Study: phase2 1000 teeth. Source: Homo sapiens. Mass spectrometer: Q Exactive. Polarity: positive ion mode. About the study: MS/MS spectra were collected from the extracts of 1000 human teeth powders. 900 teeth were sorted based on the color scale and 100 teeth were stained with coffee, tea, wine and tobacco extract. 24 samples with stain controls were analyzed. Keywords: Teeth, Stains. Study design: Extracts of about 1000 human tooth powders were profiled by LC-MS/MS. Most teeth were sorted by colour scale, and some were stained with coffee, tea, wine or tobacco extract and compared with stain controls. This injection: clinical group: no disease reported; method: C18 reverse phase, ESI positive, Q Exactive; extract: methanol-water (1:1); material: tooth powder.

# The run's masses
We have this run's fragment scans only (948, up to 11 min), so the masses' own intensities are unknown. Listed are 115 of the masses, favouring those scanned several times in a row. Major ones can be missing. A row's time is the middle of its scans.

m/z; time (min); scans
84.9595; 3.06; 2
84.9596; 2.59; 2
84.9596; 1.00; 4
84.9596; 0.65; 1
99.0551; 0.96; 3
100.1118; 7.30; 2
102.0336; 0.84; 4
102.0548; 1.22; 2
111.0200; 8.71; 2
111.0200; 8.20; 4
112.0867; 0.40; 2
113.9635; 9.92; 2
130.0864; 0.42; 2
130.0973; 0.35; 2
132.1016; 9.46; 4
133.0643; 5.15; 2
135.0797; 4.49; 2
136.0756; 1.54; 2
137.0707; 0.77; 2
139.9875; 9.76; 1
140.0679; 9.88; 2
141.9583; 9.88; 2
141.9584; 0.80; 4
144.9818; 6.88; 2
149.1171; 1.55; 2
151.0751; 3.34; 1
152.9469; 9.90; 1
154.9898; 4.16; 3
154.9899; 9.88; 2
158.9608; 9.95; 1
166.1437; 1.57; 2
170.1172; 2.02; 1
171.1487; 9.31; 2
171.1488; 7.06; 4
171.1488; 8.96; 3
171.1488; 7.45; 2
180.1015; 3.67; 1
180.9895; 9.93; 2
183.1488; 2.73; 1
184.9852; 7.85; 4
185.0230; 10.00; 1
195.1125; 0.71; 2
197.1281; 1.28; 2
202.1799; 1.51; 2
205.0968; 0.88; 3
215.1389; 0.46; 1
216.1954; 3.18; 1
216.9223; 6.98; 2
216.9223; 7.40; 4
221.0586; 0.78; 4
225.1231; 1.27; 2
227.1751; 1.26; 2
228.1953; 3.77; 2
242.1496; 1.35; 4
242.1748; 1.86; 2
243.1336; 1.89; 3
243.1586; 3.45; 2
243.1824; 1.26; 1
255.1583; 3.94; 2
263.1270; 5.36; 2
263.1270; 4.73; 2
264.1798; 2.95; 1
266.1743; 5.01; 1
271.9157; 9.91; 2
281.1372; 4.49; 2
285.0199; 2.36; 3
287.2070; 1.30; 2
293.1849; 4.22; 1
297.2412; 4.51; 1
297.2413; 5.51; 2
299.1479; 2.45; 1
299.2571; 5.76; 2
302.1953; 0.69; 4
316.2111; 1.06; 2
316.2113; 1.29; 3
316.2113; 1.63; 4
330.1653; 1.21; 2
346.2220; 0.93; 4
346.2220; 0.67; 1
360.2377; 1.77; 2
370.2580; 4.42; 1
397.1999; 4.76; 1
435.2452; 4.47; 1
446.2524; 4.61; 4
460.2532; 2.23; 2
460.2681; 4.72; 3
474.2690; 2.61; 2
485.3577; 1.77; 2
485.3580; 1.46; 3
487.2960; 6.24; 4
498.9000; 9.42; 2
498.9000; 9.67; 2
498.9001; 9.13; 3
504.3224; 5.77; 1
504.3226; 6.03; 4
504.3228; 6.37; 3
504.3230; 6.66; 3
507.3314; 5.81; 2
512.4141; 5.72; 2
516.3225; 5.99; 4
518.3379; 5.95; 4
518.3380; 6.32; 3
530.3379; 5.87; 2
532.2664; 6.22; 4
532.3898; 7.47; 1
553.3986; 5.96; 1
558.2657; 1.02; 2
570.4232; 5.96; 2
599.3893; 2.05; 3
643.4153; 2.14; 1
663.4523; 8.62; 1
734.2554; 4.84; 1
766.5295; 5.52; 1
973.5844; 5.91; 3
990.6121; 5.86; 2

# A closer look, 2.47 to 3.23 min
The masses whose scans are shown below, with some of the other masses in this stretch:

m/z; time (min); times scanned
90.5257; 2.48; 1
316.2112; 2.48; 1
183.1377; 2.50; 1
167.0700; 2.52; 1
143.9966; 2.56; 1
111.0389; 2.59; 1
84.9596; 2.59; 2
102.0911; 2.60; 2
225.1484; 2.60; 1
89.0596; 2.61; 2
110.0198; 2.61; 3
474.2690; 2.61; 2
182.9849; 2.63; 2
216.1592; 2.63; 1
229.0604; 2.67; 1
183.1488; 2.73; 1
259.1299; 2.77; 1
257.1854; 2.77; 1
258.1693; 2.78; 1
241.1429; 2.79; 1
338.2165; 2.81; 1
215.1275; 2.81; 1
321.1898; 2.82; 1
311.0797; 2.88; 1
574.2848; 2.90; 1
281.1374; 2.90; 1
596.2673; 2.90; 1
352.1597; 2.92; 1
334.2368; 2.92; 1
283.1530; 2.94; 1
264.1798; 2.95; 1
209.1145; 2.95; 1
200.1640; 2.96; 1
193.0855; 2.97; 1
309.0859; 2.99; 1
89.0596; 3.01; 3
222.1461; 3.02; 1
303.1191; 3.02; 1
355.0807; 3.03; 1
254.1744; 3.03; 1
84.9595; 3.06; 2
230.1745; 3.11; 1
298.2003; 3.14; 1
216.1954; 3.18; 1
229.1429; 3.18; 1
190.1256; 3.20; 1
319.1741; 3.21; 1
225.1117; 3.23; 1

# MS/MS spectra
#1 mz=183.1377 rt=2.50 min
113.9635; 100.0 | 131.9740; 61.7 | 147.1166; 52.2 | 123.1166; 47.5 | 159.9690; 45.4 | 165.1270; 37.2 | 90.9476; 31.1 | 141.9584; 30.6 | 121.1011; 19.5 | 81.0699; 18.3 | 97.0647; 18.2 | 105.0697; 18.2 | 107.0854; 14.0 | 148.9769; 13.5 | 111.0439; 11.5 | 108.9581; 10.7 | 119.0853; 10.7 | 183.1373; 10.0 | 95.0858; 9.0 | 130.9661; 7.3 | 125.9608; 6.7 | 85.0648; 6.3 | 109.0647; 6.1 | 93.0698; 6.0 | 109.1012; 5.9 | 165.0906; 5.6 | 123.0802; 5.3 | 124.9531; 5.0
Likely formula C11H18O2 ([M+H]+, ion C11H19O2+). Much of the strong signal is not assigned to this ion.

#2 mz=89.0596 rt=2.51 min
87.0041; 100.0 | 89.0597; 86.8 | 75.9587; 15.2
Best ion formula, uncertain: C4H9O2+. This scan alone may not settle the call.

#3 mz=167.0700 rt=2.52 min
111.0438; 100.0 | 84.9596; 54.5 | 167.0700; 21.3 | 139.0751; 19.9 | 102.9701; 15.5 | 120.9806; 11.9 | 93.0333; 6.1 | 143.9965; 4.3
[M+H]+ of C9H10O3; a weak lead is 3-Ethoxy-4-hydroxybenzaldehyde, CCOc1cc(C=O)ccc1O or something close to it. (p = 0.67).
Peaks: 167.0700 = C9H11O3+ (precursor); 139.0751 = C8H11O2+ loss of CO; 111.0438 = C6H7O2+ loss of C3H4O; 93.0333 = C6H5O+ loss of C3H6O2
Candidates for C9H10O3 [M+H]+, with the chance of each: 3-Ethoxy-4-hydroxybenzaldehyde, CCOc1cc(C=O)ccc1O: 0.44; 3-phenyllactic acid, O=C(O)C(O)Cc1ccccc1: 0.09; other: 0.47

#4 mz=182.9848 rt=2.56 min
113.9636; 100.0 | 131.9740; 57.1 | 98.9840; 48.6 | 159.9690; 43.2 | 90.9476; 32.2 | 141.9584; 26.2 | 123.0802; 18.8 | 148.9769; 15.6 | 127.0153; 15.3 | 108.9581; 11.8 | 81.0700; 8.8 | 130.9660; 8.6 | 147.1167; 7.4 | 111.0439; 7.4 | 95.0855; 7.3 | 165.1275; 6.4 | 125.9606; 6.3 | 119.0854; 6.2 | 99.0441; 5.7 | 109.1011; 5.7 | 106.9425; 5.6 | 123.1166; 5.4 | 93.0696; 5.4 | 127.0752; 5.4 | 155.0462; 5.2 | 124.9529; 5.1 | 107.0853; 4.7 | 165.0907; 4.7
Likely iron adduct ion: FeC5H7N2O2+. This scan alone may not settle the call. (p = 0.91)

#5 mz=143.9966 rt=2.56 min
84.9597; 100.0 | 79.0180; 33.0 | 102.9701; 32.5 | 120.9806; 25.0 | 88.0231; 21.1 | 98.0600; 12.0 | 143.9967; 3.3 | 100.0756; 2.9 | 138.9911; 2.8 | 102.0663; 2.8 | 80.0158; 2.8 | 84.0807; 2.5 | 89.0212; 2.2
Likely calcium adduct ion: CaC3H6NO3+. (p = 0.58)

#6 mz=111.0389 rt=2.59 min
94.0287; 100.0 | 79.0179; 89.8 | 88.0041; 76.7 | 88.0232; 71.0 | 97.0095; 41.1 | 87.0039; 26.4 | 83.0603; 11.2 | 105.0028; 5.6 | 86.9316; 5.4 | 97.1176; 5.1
No confident formula. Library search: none.

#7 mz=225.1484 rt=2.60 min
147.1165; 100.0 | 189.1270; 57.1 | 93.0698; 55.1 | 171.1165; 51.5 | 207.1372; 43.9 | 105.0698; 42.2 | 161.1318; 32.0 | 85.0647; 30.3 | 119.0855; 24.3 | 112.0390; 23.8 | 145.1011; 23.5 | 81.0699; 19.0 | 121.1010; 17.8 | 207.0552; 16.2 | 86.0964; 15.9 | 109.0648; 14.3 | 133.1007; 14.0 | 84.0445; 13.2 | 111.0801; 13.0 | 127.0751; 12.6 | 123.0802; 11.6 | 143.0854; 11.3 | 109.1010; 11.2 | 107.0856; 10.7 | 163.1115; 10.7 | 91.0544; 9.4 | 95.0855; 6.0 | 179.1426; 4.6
Mass differences fit H2O to 207.1372, 2 H2O to 189.1270, 3 H2O to 171.1165, CH2O2 + H2O to 161.1318. By mass alone: 163.1115 C11H15O+, 161.1318 C12H17+, 147.1165 C11H15+, 133.1007 C10H13+, 127.0751 C7H11O2+, 123.0802 C8H11O+, 121.1010 C9H13+, 119.0855 C9H11+, 111.0801 C7H11O+, 109.1010 C8H13+, 109.0648 C7H9O+, 107.0856 C8H11+, 105.0698 C8H9+, 95.0855 C7H11+, 93.0698 C7H9+, 91.0544 C7H7+, 86.0964 C5H12N+, 85.0647 C5H9O+, 81.0699 C6H9+. No confident formula. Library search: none.

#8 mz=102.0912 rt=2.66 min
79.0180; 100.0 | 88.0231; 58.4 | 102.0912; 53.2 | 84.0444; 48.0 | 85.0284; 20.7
Composition C5H12NO+; not identified further. May be an in-source fragment. Much of the strong signal is not assigned to this ion.

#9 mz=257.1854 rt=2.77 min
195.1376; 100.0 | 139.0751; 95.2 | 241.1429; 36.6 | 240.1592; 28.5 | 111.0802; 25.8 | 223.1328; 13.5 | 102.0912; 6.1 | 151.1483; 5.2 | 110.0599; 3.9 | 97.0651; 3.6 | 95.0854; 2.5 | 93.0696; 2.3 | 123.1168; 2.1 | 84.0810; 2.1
Likely formula C13H21NO3 ([M+NH4]+, ion C13H25N2O3+). (p = 0.83).
Peaks: 240.1592 = C13H22NO3+ loss of NH3; 195.1376 = C12H19O2+ loss of CH6N2O; 151.1483 = C11H19+; 139.0751 = C8H11O2+; 111.0802 = C7H11O+; 102.0912 = C5H12NO+

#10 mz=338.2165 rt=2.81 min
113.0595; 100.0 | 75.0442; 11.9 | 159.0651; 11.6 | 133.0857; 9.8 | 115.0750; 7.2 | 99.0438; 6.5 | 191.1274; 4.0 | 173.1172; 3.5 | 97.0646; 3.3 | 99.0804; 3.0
Likely formula C15H28O7 ([M+NH4]+, ion C15H32NO7+). (p = 0.96).
Peaks: 159.0651 = C7H11O4+; 133.0857 = C6H13O3+; 115.0750 = C6H11O2+; 113.0595 = C6H9O2+; 99.0438 = C5H7O2+; 75.0442 = C3H7O2+

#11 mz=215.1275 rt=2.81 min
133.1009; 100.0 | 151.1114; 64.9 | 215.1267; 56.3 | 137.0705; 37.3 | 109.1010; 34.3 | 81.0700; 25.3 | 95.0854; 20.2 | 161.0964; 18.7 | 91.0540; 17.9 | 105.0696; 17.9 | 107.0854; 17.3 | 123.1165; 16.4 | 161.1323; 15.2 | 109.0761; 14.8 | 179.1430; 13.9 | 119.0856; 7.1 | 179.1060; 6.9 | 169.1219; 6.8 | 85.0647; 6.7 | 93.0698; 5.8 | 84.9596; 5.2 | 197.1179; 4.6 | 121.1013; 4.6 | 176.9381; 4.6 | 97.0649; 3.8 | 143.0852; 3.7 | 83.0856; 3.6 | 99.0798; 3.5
Mass differences fit 3 H2O to 161.0964, CH2O2 + H2O to 151.1114. By mass alone: 161.1323 C12H17+, 151.1114 C10H15O+, 123.1165 C9H15+, 109.1010 C8H13+, 109.0761 C6H9N2+, 107.0854 C8H11+, 95.0854 C7H11+, 93.0698 C7H9+, 85.0647 C5H9O+, 81.0700 C6H9+. No confident formula. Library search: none.

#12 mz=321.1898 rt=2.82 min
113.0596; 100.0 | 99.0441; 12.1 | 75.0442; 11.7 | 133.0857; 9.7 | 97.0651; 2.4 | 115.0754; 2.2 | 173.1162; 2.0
Appears at about the same time as scan 10, and the two masses fit one molecule, C15H28O7, as [M+NH4]+ there and [M+H]+ here. That would make the ion C15H29O7+.
Peaks: 133.0857 = C6H13O3+; 113.0596 = C6H9O2+; 99.0441 = C5H7O2+; 75.0442 = C3H7O2+
Candidates for C15H28O7 [M+H]+, with the chance of each: C=CCOCC(O)COCC(O)COCC(O)COCC=C: 0.19; C=CC(=O)OC(C)COCC(COCC(C)O)OCC(C)O: 0.06; 1,3-bis[(2,2-dimethyl-1,3-dioxan-5-yl)oxy]propan-2-ol, CC1(C)OCC(OCC(O)COC2COC(C)(C)OC2)CO1: 0.04; C=CCOCC(O)COCC(COCC=C)OCC(O)CO: 0.04; 1,3-bis[(2,2-dimethyl-1,3-dioxolan-4-yl)methoxy]propan-2-ol, CC1(C)OCC(COCC(O)COCC2COC(C)(C)O2)O1: 0.03; other: 0.64

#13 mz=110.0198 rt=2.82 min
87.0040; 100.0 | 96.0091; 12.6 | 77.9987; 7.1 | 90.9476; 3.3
Reads as inorganic or metal-containing ion. (p = 0.92)

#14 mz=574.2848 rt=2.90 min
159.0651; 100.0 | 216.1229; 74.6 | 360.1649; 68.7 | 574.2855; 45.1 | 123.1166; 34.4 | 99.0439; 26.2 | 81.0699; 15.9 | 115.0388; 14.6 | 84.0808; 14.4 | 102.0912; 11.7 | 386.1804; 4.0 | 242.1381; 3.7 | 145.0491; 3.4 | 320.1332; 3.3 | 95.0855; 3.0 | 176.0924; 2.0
Best ion formula, uncertain: C27H44NO12+. (p = 0.78).
Peaks: 574.2855 = C27H44NO12+ (precursor); 360.1649 = C16H26NO8+; 216.1229 = C10H18NO4+; 159.0651 = C7H11O4+; 123.1166 = C9H15+; 115.0388 = C5H7O3+; 102.0912 = C5H12NO+; 99.0439 = C5H7O2+; 84.0808 = C5H10N+; 81.0699 = C6H9+

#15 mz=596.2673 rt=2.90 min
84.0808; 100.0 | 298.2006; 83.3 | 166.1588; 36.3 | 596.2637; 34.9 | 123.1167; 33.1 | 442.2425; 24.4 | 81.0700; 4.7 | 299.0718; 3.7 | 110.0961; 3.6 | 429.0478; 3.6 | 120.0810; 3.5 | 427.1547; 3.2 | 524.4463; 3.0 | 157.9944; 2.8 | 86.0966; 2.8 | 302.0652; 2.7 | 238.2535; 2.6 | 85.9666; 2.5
Best ion formula, uncertain: C27H43NNaO12+. Another ion of the same compound would help confirm this. (p = 0.76).
Peaks: 596.2637 = C27H43NNaO12+ (precursor); 298.2006 = C16H28NO4+; 166.1588 = C11H20N+; 123.1167 = C9H15+; 84.0808 = C5H10N+; 81.0700 = C6H9+

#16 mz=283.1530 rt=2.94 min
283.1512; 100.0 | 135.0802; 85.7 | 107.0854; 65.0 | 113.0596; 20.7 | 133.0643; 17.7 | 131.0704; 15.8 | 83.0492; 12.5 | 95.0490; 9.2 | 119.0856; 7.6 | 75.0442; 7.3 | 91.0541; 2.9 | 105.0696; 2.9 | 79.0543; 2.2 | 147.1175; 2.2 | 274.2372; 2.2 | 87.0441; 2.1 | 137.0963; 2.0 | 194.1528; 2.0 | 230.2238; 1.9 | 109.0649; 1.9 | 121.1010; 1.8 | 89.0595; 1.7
Tentative formulas, best first: C15H23O5+, score 0.82. Under C15H23O5+: assigned product ions: 135.0802 C9H11O+, 133.0643 C9H9O+, 131.0704 C6H11O3+, 119.0856 C9H11+, 113.0596 C6H9O2+, 107.0854 C8H11+, 95.0490 C6H7O+, 83.0492 C5H7O+, 75.0442 C3H7O2+. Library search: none. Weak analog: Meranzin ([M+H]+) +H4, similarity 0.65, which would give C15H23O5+.

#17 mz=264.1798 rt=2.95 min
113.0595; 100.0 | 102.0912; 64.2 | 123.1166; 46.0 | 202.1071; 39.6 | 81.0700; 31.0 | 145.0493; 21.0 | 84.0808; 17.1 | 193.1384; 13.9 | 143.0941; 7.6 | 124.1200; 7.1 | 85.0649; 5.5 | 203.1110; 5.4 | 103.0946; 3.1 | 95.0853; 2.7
Best ion formula, uncertain: C12H26NO5+. (p = 0.57).
Peaks: 202.1071 = C9H16NO4+; 145.0493 = C6H9O4+; 123.1166 = C9H15+; 113.0595 = C6H9O2+; 85.0649 = C5H9O+; 81.0700 = C6H9+

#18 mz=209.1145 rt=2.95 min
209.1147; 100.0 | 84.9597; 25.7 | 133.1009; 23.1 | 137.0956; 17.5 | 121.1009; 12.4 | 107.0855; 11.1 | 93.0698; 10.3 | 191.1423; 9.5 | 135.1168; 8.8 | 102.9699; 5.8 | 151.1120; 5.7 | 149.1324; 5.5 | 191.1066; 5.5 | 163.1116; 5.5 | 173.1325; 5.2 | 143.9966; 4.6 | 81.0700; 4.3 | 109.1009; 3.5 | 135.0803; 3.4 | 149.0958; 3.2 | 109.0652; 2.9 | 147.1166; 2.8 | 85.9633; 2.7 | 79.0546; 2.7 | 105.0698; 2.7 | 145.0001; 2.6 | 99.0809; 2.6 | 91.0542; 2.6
Best ion formula, uncertain: C10H18NaO3+. (p = 0.88).
Peaks: 209.1147 = C10H18NaO3+ (precursor); 151.1120 = C10H15O+; 149.0958 = C10H13O+; 137.0956 = C9H13O+; 135.1168 = C10H15+; 135.0803 = C9H11O+; 133.1009 = C10H13+; 121.1009 = C9H13+; 109.1009 = C8H13+; 109.0652 = C7H9O+; 107.0855 = C8H11+; 105.0698 = C8H9+; 99.0809 = C6H11O+; 93.0698 = C7H9+; 91.0542 = C7H7+; 81.0700 = C6H9+; 79.0546 = C6H7+
Candidates for C10H18O3 [M+Na]+, with the chance of each: 10-oxocapric acid, O=CCCCCCCCCC(=O)O: 0.04; Epomediol, CC1(C)OC2(C)C(O)CC1CC2O: 0.04; 9-oxo capric acid, CC(=O)CCCCCCCC(=O)O: 0.03; other: 0.89

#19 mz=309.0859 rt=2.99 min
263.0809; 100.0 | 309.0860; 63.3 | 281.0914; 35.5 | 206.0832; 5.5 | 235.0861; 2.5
Likely Flazin, O=C(O)c1cc2c([nH]c3ccccc32)c(-c2ccc(CO)o2)n1 (C17H12N2O4, [M+H]+). (p = 0.76).
Peaks: 309.0860 = C17H13N2O4+ (precursor); 281.0914 = C16H13N2O3+ loss of CO; 263.0809 = C16H11N2O2+ loss of CH2O2
Candidates for C17H12N2O4 [M+H]+, with the chance of each: Flazin, O=C(O)c1cc2c([nH]c3ccccc32)c(-c2ccc(CO)o2)n1: 0.76; other: 0.24

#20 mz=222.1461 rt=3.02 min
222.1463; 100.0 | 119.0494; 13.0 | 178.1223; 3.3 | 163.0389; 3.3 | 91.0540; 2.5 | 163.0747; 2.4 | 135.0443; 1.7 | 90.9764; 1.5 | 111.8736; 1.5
Best ion formula, uncertain: C11H21NNaO2+.

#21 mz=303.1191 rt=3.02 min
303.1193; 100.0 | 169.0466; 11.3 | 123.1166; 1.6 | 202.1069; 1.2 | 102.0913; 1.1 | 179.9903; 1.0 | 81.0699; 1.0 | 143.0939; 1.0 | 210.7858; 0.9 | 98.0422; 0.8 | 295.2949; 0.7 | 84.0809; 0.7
Likely formula C15H20O5 ([M+Na]+, ion C15H20NaO5+). (p = 0.70).
Peaks: 303.1193 = C15H20NaO5+ (precursor); 169.0466 = C6H10NaO4+; 123.1166 = C9H15+; 81.0699 = C6H9+

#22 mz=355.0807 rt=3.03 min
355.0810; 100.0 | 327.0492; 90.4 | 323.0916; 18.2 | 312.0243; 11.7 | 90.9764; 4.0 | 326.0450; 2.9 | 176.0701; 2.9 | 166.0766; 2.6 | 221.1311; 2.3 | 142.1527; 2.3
Likely formula C19H14O7 ([M+H]+, ion C19H15O7+). (p = 0.75).
Peaks: 355.0810 = C19H15O7+ (precursor); 327.0492 = C17H11O7+ loss of C2H4

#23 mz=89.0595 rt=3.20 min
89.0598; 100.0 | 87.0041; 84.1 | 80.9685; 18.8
Best ion formula, uncertain: C4H9O2+. This scan alone may not settle the call.

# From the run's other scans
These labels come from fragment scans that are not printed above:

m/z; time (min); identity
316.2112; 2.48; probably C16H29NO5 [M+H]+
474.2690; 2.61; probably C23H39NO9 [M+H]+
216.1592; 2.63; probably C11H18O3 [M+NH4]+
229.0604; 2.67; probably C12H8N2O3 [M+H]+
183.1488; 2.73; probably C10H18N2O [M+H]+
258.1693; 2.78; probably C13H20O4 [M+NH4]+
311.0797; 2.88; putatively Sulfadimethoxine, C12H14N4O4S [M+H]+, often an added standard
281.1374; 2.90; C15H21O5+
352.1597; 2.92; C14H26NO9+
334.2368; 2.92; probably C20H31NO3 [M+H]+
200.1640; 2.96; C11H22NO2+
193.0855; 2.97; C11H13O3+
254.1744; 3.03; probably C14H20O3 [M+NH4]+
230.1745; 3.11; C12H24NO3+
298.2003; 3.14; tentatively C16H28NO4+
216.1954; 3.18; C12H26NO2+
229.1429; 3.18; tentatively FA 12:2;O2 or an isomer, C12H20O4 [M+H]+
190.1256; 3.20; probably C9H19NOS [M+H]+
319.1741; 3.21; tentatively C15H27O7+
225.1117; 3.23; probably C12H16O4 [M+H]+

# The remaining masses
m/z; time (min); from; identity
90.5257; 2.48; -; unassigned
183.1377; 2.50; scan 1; probably C11H18O2 [M+H]+ (the spectrum may be mixed)
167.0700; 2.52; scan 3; tentatively 3-Ethoxy-4-hydroxybenzaldehyde or an isomer, C9H10O3 [M+H]+
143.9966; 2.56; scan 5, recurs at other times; probably a calcium adduct ion (perhaps background, or a peak's tail)
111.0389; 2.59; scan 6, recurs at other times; unassigned (perhaps background, or a peak's tail)
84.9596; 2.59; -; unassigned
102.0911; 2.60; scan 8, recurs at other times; probably C5H12NO+ (the spectrum may be mixed) (perhaps background, or a peak's tail)
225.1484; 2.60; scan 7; unassigned
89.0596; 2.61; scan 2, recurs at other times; tentatively C4H9O2+ (perhaps background, or a peak's tail)
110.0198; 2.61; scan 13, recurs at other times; probably an inorganic or metal-containing ion (perhaps background, or a peak's tail)
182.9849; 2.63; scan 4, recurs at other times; probably an iron adduct ion (perhaps background, or a peak's tail)
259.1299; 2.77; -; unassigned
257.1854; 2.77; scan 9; probably C13H21NO3 [M+NH4]+
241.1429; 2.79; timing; probably [M+H]+ of the molecule that gives 258.1693 (C13H20O4)
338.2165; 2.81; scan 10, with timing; probably [M+NH4]+ of the molecule that gives 321.1898 (C15H28O7)
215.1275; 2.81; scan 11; unassigned
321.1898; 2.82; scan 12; probably C15H28O7 [M+H]+
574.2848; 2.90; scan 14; tentatively C27H44NO12+
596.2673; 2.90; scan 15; tentatively C27H43NNaO12+
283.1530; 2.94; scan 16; unassigned
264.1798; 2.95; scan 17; tentatively C12H26NO5+
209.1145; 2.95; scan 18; tentatively C10H18NaO3+
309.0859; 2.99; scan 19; likely Flazin, C17H12N2O4 [M+H]+
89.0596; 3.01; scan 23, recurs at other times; tentatively C4H9O2+ (perhaps background, or a peak's tail)
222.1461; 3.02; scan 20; tentatively C11H21NNaO2+
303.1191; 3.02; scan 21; probably C15H20O5 [M+Na]+
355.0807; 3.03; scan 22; probably C19H14O7 [M+H]+
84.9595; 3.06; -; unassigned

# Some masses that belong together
- At 2.78 min, 2 masses probably come from one molecule, C13H20O4: 258.1693 [M+NH4]+ and 241.1429 [M+H]+.
- At 2.82 min, 2 masses probably come from one molecule, C15H28O7: 321.1898 [M+H]+ and 338.2165 [M+NH4]+.